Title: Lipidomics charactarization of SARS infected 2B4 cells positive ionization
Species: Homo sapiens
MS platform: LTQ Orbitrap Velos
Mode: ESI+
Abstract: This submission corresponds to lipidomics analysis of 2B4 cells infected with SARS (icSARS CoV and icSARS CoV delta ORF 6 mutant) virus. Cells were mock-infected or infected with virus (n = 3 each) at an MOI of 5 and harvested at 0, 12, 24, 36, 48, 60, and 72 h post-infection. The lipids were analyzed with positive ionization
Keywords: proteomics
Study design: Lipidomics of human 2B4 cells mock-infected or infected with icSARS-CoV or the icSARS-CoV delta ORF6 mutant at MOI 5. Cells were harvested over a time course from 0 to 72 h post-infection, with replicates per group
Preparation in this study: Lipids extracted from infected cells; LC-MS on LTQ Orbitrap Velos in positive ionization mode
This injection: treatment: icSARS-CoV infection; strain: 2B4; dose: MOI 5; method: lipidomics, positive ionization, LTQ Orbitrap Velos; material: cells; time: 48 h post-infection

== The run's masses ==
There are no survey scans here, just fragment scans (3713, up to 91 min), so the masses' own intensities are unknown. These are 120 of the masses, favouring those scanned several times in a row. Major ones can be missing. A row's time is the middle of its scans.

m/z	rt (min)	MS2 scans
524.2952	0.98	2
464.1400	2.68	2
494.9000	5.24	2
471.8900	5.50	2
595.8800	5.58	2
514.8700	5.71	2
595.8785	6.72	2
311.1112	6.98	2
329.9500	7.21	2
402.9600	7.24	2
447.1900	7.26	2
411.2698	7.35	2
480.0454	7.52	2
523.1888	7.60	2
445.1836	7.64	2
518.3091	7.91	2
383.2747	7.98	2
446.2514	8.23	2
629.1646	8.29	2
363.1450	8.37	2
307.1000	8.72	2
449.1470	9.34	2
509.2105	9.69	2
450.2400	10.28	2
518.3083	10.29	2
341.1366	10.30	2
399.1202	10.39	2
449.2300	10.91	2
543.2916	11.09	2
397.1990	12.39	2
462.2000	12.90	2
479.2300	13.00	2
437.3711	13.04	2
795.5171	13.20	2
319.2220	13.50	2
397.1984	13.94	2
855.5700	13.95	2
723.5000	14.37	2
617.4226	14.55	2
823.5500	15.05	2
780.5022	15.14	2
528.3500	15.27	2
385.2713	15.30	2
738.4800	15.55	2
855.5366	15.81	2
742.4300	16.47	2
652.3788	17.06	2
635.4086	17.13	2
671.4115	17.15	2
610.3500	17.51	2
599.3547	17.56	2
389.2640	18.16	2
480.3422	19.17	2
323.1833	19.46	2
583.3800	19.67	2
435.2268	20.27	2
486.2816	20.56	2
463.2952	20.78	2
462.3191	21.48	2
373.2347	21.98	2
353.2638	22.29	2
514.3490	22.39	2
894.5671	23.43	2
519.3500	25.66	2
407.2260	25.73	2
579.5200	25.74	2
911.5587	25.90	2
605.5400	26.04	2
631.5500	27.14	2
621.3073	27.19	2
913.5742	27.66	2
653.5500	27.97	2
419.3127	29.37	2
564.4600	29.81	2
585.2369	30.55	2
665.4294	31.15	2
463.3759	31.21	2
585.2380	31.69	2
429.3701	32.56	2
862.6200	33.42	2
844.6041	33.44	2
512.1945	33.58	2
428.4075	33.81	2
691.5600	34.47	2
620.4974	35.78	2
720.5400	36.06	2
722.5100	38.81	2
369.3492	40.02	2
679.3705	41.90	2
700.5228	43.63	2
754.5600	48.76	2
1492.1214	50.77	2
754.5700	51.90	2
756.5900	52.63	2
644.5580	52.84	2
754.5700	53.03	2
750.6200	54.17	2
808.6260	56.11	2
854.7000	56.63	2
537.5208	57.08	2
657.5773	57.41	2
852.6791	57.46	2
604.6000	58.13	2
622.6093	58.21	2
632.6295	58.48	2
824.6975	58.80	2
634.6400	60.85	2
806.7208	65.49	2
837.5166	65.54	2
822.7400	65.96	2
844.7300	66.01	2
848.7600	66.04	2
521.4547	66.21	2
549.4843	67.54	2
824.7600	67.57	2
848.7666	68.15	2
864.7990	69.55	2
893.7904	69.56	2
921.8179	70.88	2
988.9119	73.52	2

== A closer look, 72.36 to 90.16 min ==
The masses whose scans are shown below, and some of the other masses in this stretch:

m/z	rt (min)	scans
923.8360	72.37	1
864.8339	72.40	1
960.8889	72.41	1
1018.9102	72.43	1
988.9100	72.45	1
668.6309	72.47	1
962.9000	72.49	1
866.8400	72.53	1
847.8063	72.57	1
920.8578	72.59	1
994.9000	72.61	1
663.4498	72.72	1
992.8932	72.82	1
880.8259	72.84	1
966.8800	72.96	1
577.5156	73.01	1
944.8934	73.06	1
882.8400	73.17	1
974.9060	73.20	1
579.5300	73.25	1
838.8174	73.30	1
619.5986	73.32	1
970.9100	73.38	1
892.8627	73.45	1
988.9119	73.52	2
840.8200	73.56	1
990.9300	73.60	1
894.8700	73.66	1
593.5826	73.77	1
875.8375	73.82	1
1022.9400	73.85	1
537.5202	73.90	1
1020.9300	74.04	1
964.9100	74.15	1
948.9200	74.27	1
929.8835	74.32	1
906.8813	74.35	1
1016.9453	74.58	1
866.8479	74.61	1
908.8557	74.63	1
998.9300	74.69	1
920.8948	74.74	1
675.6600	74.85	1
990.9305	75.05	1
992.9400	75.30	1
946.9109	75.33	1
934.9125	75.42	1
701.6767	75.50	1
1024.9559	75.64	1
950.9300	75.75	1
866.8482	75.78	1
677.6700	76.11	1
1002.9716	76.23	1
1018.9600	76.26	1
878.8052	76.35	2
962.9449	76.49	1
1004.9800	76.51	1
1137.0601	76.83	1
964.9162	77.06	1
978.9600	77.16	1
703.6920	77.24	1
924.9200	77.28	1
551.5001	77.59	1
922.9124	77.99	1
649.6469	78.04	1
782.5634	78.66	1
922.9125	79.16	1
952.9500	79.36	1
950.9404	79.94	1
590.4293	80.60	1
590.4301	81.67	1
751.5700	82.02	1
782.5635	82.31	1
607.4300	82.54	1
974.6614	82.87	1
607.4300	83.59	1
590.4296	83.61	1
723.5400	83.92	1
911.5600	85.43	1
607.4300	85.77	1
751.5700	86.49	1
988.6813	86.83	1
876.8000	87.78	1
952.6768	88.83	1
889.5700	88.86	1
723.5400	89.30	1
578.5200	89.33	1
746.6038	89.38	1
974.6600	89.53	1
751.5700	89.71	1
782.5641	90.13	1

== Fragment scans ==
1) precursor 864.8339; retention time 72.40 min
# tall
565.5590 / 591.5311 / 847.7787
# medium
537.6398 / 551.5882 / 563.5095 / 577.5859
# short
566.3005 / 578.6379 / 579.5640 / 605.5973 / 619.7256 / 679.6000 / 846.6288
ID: Best ion formula, uncertain: C55H110NO5+. Much of the strong signal is not assigned to this ion.

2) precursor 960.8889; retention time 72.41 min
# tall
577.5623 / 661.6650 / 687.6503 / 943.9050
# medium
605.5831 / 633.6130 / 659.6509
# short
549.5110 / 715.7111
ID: The ion is C61H118NO6+. This scan alone may not settle the call.

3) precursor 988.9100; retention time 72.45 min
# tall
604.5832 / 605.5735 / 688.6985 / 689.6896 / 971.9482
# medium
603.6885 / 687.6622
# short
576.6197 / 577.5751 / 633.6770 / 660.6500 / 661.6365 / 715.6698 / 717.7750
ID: Best ion formula, uncertain: C63H120NO6+. The selected precursor is its M+2 isotope peak.

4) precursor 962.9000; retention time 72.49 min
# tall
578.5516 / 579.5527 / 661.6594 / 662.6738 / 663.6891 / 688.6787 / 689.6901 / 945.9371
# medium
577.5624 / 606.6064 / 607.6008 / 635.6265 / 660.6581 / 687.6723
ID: Best ion formula, uncertain: C61H120NO6+. This scan alone may not settle the call.

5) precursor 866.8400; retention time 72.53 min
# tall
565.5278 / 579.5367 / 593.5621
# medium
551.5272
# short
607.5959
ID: Best ion formula, uncertain: C55H110NO5+. The selected precursor is its M+2 isotope peak.

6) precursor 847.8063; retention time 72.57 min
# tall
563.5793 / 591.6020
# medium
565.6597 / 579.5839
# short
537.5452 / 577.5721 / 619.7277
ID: Best ion formula, uncertain: C55H107O5+.
Peak assignments: 591.6020 C40H79O2+

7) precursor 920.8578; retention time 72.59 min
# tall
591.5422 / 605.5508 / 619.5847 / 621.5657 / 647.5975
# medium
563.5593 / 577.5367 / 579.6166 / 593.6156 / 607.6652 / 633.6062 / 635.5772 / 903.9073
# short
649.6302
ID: The ion is C58H114NO6+.

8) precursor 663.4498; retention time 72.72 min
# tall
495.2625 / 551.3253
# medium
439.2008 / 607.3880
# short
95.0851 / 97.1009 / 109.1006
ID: Likely Tris(2,4-di-tert-butylphenyl)phosphate, CC(C)(C)c1ccc(OP(=O)(Oc2ccc(C(C)(C)C)cc2C(C)(C)C)Oc2ccc(C(C)(C)C)cc2C(C)(C)C)c(C(C)(C)C)c1 or a close isomer (C42H63O4P, [M+H]+). Class: Organic phosphoric acids and derivatives.
Ranked candidates for C42H63O4P [M+H]+: 0.43 Tris(2,4-di-tert-butylphenyl)phosphate, CC(C)(C)c1ccc(OP(=O)(Oc2ccc(C(C)(C)C)cc2C(C)(C)C)Oc2ccc(C(C)(C)C)cc2C(C)(C)C)c(C(C)(C)C)c1 | 0.04 tris(3,5-ditert-butylphenyl) phosphate, CC(C)(C)c1cc(OP(=O)(Oc2cc(C(C)(C)C)cc(C(C)(C)C)c2)Oc2cc(C(C)(C)C)cc(C(C)(C)C)c2)cc(C(C)(C)C)c1 | 0.53 not listed
Peak assignments: 607.3880 C38H56O4P+ loss of C4H8 | 551.3253 C34H48O4P+ loss of C8H16 | 495.2625 C30H40O4P+ loss of C12H24 | 439.2008 C26H32O4P+ | 109.1006 C8H13+ | 97.1009 C7H13+ | 95.0851 C7H11+

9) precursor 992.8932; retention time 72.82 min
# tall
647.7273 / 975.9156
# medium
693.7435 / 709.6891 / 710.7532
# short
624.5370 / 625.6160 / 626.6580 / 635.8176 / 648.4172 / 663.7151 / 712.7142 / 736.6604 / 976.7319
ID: Best ion formula, uncertain: C65H118NO5+.
Peak assignments: 712.7142 C45H94NO4+ | 710.7532 C50H96N+ | 693.7435 C47H97O2+ | 626.6580 C44H84N+

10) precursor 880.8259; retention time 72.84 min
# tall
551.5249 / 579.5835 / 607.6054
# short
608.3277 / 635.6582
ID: Best ion formula, uncertain: C55H110NO6+. This scan alone may not settle the call.

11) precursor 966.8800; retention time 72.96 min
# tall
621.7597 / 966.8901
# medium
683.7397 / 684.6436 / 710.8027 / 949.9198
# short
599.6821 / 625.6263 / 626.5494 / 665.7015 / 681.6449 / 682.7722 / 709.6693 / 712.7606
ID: Best ion formula, uncertain: C61H117NNaO5+. This ion alone may not settle the call.

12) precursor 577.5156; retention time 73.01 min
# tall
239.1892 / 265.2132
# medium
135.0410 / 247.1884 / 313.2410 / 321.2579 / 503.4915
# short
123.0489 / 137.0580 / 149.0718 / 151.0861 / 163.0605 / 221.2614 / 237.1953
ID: Best ion formula, uncertain: C37H69O4+. This scan alone may not settle the call.

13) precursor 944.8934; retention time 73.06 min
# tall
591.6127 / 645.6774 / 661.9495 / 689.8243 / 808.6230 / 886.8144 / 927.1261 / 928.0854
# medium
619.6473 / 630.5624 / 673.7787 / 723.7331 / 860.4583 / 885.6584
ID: Best ion formula, uncertain: C61H118NO5+.

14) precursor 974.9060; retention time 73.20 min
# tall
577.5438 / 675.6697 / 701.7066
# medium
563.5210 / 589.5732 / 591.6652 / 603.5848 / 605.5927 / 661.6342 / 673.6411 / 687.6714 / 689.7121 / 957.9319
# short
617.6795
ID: Best ion formula, uncertain: C62H120NO6+.

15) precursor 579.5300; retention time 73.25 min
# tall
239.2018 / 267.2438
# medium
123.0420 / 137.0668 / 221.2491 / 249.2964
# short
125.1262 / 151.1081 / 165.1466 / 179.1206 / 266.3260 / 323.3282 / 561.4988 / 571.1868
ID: The ion is C37H71O4+. This scan alone may not settle the call.

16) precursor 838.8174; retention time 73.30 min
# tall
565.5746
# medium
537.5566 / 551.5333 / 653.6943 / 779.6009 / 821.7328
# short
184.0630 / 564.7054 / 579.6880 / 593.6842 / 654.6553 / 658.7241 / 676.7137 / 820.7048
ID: Best ion formula, uncertain: C53H108NO5+.
Peak assignments: 537.5566 C36H73O2+

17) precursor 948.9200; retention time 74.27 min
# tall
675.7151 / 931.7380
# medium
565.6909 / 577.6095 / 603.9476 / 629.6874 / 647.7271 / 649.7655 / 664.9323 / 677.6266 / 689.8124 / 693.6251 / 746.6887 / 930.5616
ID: Best ion formula, uncertain: C61H120NO5+. The selected precursor is its M+2 isotope peak.

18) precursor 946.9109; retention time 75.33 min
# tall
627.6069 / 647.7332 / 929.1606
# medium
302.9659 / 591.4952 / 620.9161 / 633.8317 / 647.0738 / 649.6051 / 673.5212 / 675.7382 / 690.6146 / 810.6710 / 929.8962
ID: Best ion formula, uncertain: C61H120NO5+. This scan alone may not settle the call.

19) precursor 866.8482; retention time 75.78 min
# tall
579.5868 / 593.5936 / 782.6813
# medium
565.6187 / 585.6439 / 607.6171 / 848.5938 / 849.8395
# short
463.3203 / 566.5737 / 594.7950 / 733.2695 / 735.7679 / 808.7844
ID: Best ion formula, uncertain: C55H112NO5+.

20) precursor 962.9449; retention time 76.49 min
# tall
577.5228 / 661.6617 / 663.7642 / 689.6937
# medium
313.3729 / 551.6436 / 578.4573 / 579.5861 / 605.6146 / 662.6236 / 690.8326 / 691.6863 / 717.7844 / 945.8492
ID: Best ion formula, uncertain: C62H124NO5+. This scan alone may not settle the call.

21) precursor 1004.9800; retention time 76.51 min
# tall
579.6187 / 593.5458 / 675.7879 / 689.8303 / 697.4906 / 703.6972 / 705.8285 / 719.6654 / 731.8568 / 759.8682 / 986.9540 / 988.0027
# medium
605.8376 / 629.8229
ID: Best ion formula, uncertain: C65H128NO5+. The selected precursor is its M+2 isotope peak.

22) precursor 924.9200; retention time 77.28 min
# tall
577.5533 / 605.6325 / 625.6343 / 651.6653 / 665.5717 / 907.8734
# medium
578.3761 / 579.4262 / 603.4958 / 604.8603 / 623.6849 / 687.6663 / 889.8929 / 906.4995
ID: Best ion formula, uncertain: C59H120NO5+. The selected precursor is its M+2 isotope peak.

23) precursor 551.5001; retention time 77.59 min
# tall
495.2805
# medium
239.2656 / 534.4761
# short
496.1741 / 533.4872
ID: The ion is C35H67O4+. This scan alone may not settle the call.

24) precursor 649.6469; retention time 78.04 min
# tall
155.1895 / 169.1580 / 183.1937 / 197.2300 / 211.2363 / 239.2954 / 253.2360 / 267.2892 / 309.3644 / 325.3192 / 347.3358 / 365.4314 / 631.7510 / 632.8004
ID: Fragments with one fitting formula: 169.1580 C11H21O+. Formula: undetermined. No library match.

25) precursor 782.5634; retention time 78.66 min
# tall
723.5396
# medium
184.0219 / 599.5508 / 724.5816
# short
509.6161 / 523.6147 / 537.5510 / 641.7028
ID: The ion is C42H82NNaO8P+. This scan alone may not settle the call. Much of the strong signal is not assigned to this ion.

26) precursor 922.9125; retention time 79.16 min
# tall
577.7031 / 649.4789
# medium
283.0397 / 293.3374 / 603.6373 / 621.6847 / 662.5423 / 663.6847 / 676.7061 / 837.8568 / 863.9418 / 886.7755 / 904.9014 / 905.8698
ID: Best ion formula, uncertain: C59H120NO5+.

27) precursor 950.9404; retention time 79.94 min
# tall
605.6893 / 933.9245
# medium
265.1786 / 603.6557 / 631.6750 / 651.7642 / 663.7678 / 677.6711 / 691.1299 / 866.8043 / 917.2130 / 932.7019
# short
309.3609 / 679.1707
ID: Best ion formula, uncertain: C61H124NO5+.

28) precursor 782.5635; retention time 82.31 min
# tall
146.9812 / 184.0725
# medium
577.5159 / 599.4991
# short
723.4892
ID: The ion is C42H82NNaO8P+. Class: Glycerophospholipids.
Peak assignments: 723.4892 C39H73NaO8P+ loss of C3H9N | 146.9812 C2H5NaO4P+

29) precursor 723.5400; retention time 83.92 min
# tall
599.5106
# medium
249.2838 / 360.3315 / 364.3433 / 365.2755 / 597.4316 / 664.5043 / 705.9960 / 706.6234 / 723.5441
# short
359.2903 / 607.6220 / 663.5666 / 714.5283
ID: Tentative formulas, best first: C41H76N2O6P+, score 0.12. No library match.

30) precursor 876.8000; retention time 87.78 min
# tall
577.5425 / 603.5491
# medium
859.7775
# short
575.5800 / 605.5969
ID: Best ion formula, uncertain: C55H106NO6+. This scan alone may not settle the call.

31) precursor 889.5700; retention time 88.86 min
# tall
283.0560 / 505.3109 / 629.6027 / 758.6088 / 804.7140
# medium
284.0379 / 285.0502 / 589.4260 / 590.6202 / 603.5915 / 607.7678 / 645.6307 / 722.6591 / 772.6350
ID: Best ion formula, uncertain: C47H86O13P+. This ion alone may not settle the call.

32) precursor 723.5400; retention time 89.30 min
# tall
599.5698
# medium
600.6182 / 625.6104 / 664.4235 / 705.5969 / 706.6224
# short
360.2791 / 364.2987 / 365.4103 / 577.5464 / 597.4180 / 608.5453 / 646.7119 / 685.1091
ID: Tentative formulas, best first: C41H76N2O6P+, score 0.12. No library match.

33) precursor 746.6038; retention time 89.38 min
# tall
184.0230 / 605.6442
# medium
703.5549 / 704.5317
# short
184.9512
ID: Tentative formulas, best first: C42H85NO7P+, score 0.16. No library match.

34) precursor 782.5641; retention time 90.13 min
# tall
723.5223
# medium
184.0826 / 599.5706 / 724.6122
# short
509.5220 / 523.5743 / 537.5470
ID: Best ion formula, uncertain: C44H81NO8P+.

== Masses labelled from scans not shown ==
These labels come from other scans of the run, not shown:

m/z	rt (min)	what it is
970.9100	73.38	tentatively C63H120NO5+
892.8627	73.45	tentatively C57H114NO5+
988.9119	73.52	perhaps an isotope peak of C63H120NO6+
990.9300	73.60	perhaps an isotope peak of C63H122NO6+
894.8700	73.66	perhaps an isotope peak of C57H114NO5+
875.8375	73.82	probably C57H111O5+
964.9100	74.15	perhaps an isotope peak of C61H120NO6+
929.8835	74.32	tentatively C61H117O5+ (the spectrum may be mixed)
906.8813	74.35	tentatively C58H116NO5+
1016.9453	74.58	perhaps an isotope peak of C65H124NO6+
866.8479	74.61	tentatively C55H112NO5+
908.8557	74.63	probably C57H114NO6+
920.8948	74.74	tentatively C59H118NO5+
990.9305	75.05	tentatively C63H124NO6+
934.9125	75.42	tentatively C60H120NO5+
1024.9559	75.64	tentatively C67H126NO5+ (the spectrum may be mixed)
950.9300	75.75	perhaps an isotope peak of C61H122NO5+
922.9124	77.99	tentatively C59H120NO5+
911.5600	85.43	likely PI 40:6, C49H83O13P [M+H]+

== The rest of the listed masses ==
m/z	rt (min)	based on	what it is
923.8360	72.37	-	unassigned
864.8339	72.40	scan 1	tentatively C55H110NO5+ (the spectrum may be mixed)
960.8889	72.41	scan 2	probably C61H118NO6+
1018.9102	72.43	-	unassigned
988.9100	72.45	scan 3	perhaps an isotope peak of C63H120NO6+
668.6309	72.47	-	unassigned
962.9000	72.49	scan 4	tentatively C61H120NO6+
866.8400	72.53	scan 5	perhaps an isotope peak of C55H110NO5+
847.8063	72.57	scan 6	tentatively C55H107O5+
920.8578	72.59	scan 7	probably C58H114NO6+
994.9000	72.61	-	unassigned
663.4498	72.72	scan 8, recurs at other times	likely Tris(2,4-di-tert-butylphenyl)phosphate or an isomer, C42H63O4P [M+H]+, usually a lab contaminant (perhaps background, or a peak's tail)
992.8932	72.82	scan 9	tentatively C65H118NO5+
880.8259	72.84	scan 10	tentatively C55H110NO6+
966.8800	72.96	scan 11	tentatively C61H117NNaO5+
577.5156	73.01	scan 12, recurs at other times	tentatively C37H69O4+ (perhaps background, or a peak's tail)
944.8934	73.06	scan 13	tentatively C61H118NO5+
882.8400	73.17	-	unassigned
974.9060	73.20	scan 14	tentatively C62H120NO6+
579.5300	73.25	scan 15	probably C37H71O4+
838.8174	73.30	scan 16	tentatively C53H108NO5+
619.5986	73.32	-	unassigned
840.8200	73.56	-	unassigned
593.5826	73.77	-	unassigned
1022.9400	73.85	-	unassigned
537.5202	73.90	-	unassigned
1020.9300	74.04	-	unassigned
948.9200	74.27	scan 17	perhaps an isotope peak of C61H120NO5+
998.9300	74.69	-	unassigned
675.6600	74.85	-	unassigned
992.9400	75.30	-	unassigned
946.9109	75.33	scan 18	tentatively C61H120NO5+
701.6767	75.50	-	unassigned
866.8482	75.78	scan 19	tentatively C55H112NO5+
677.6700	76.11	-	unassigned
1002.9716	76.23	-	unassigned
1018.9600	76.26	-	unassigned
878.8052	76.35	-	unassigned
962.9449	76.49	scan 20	tentatively C62H124NO5+
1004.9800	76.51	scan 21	perhaps an isotope peak of C65H128NO5+
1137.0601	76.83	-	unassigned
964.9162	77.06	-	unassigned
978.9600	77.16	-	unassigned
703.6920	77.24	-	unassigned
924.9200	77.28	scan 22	perhaps an isotope peak of C59H120NO5+
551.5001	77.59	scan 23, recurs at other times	probably C35H67O4+ (perhaps background, or a peak's tail)
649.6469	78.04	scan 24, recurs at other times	unassigned (perhaps background, or a peak's tail)
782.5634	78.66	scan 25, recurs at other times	probably C42H82NNaO8P+ (the spectrum may be mixed) (perhaps background, or a peak's tail)
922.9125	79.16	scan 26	tentatively C59H120NO5+
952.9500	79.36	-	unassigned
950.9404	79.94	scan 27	tentatively C61H124NO5+
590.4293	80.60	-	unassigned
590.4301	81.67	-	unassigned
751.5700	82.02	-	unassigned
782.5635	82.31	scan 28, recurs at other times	C42H82NNaO8P+ (perhaps background, or a peak's tail)
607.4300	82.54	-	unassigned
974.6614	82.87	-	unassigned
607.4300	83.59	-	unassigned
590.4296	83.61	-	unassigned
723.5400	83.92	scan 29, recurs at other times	unassigned (perhaps background, or a peak's tail)
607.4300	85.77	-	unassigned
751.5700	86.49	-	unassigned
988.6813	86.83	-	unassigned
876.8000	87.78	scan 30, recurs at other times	tentatively C55H106NO6+ (perhaps background, or a peak's tail)
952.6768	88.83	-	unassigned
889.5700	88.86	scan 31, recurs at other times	tentatively C47H86O13P+ (perhaps background, or a peak's tail)
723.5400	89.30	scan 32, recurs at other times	unassigned (perhaps background, or a peak's tail)
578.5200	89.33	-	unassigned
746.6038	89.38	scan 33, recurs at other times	unassigned (perhaps background, or a peak's tail)
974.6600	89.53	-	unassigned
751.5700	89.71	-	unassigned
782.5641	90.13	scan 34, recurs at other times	tentatively C44H81NO8P+ (perhaps background, or a peak's tail)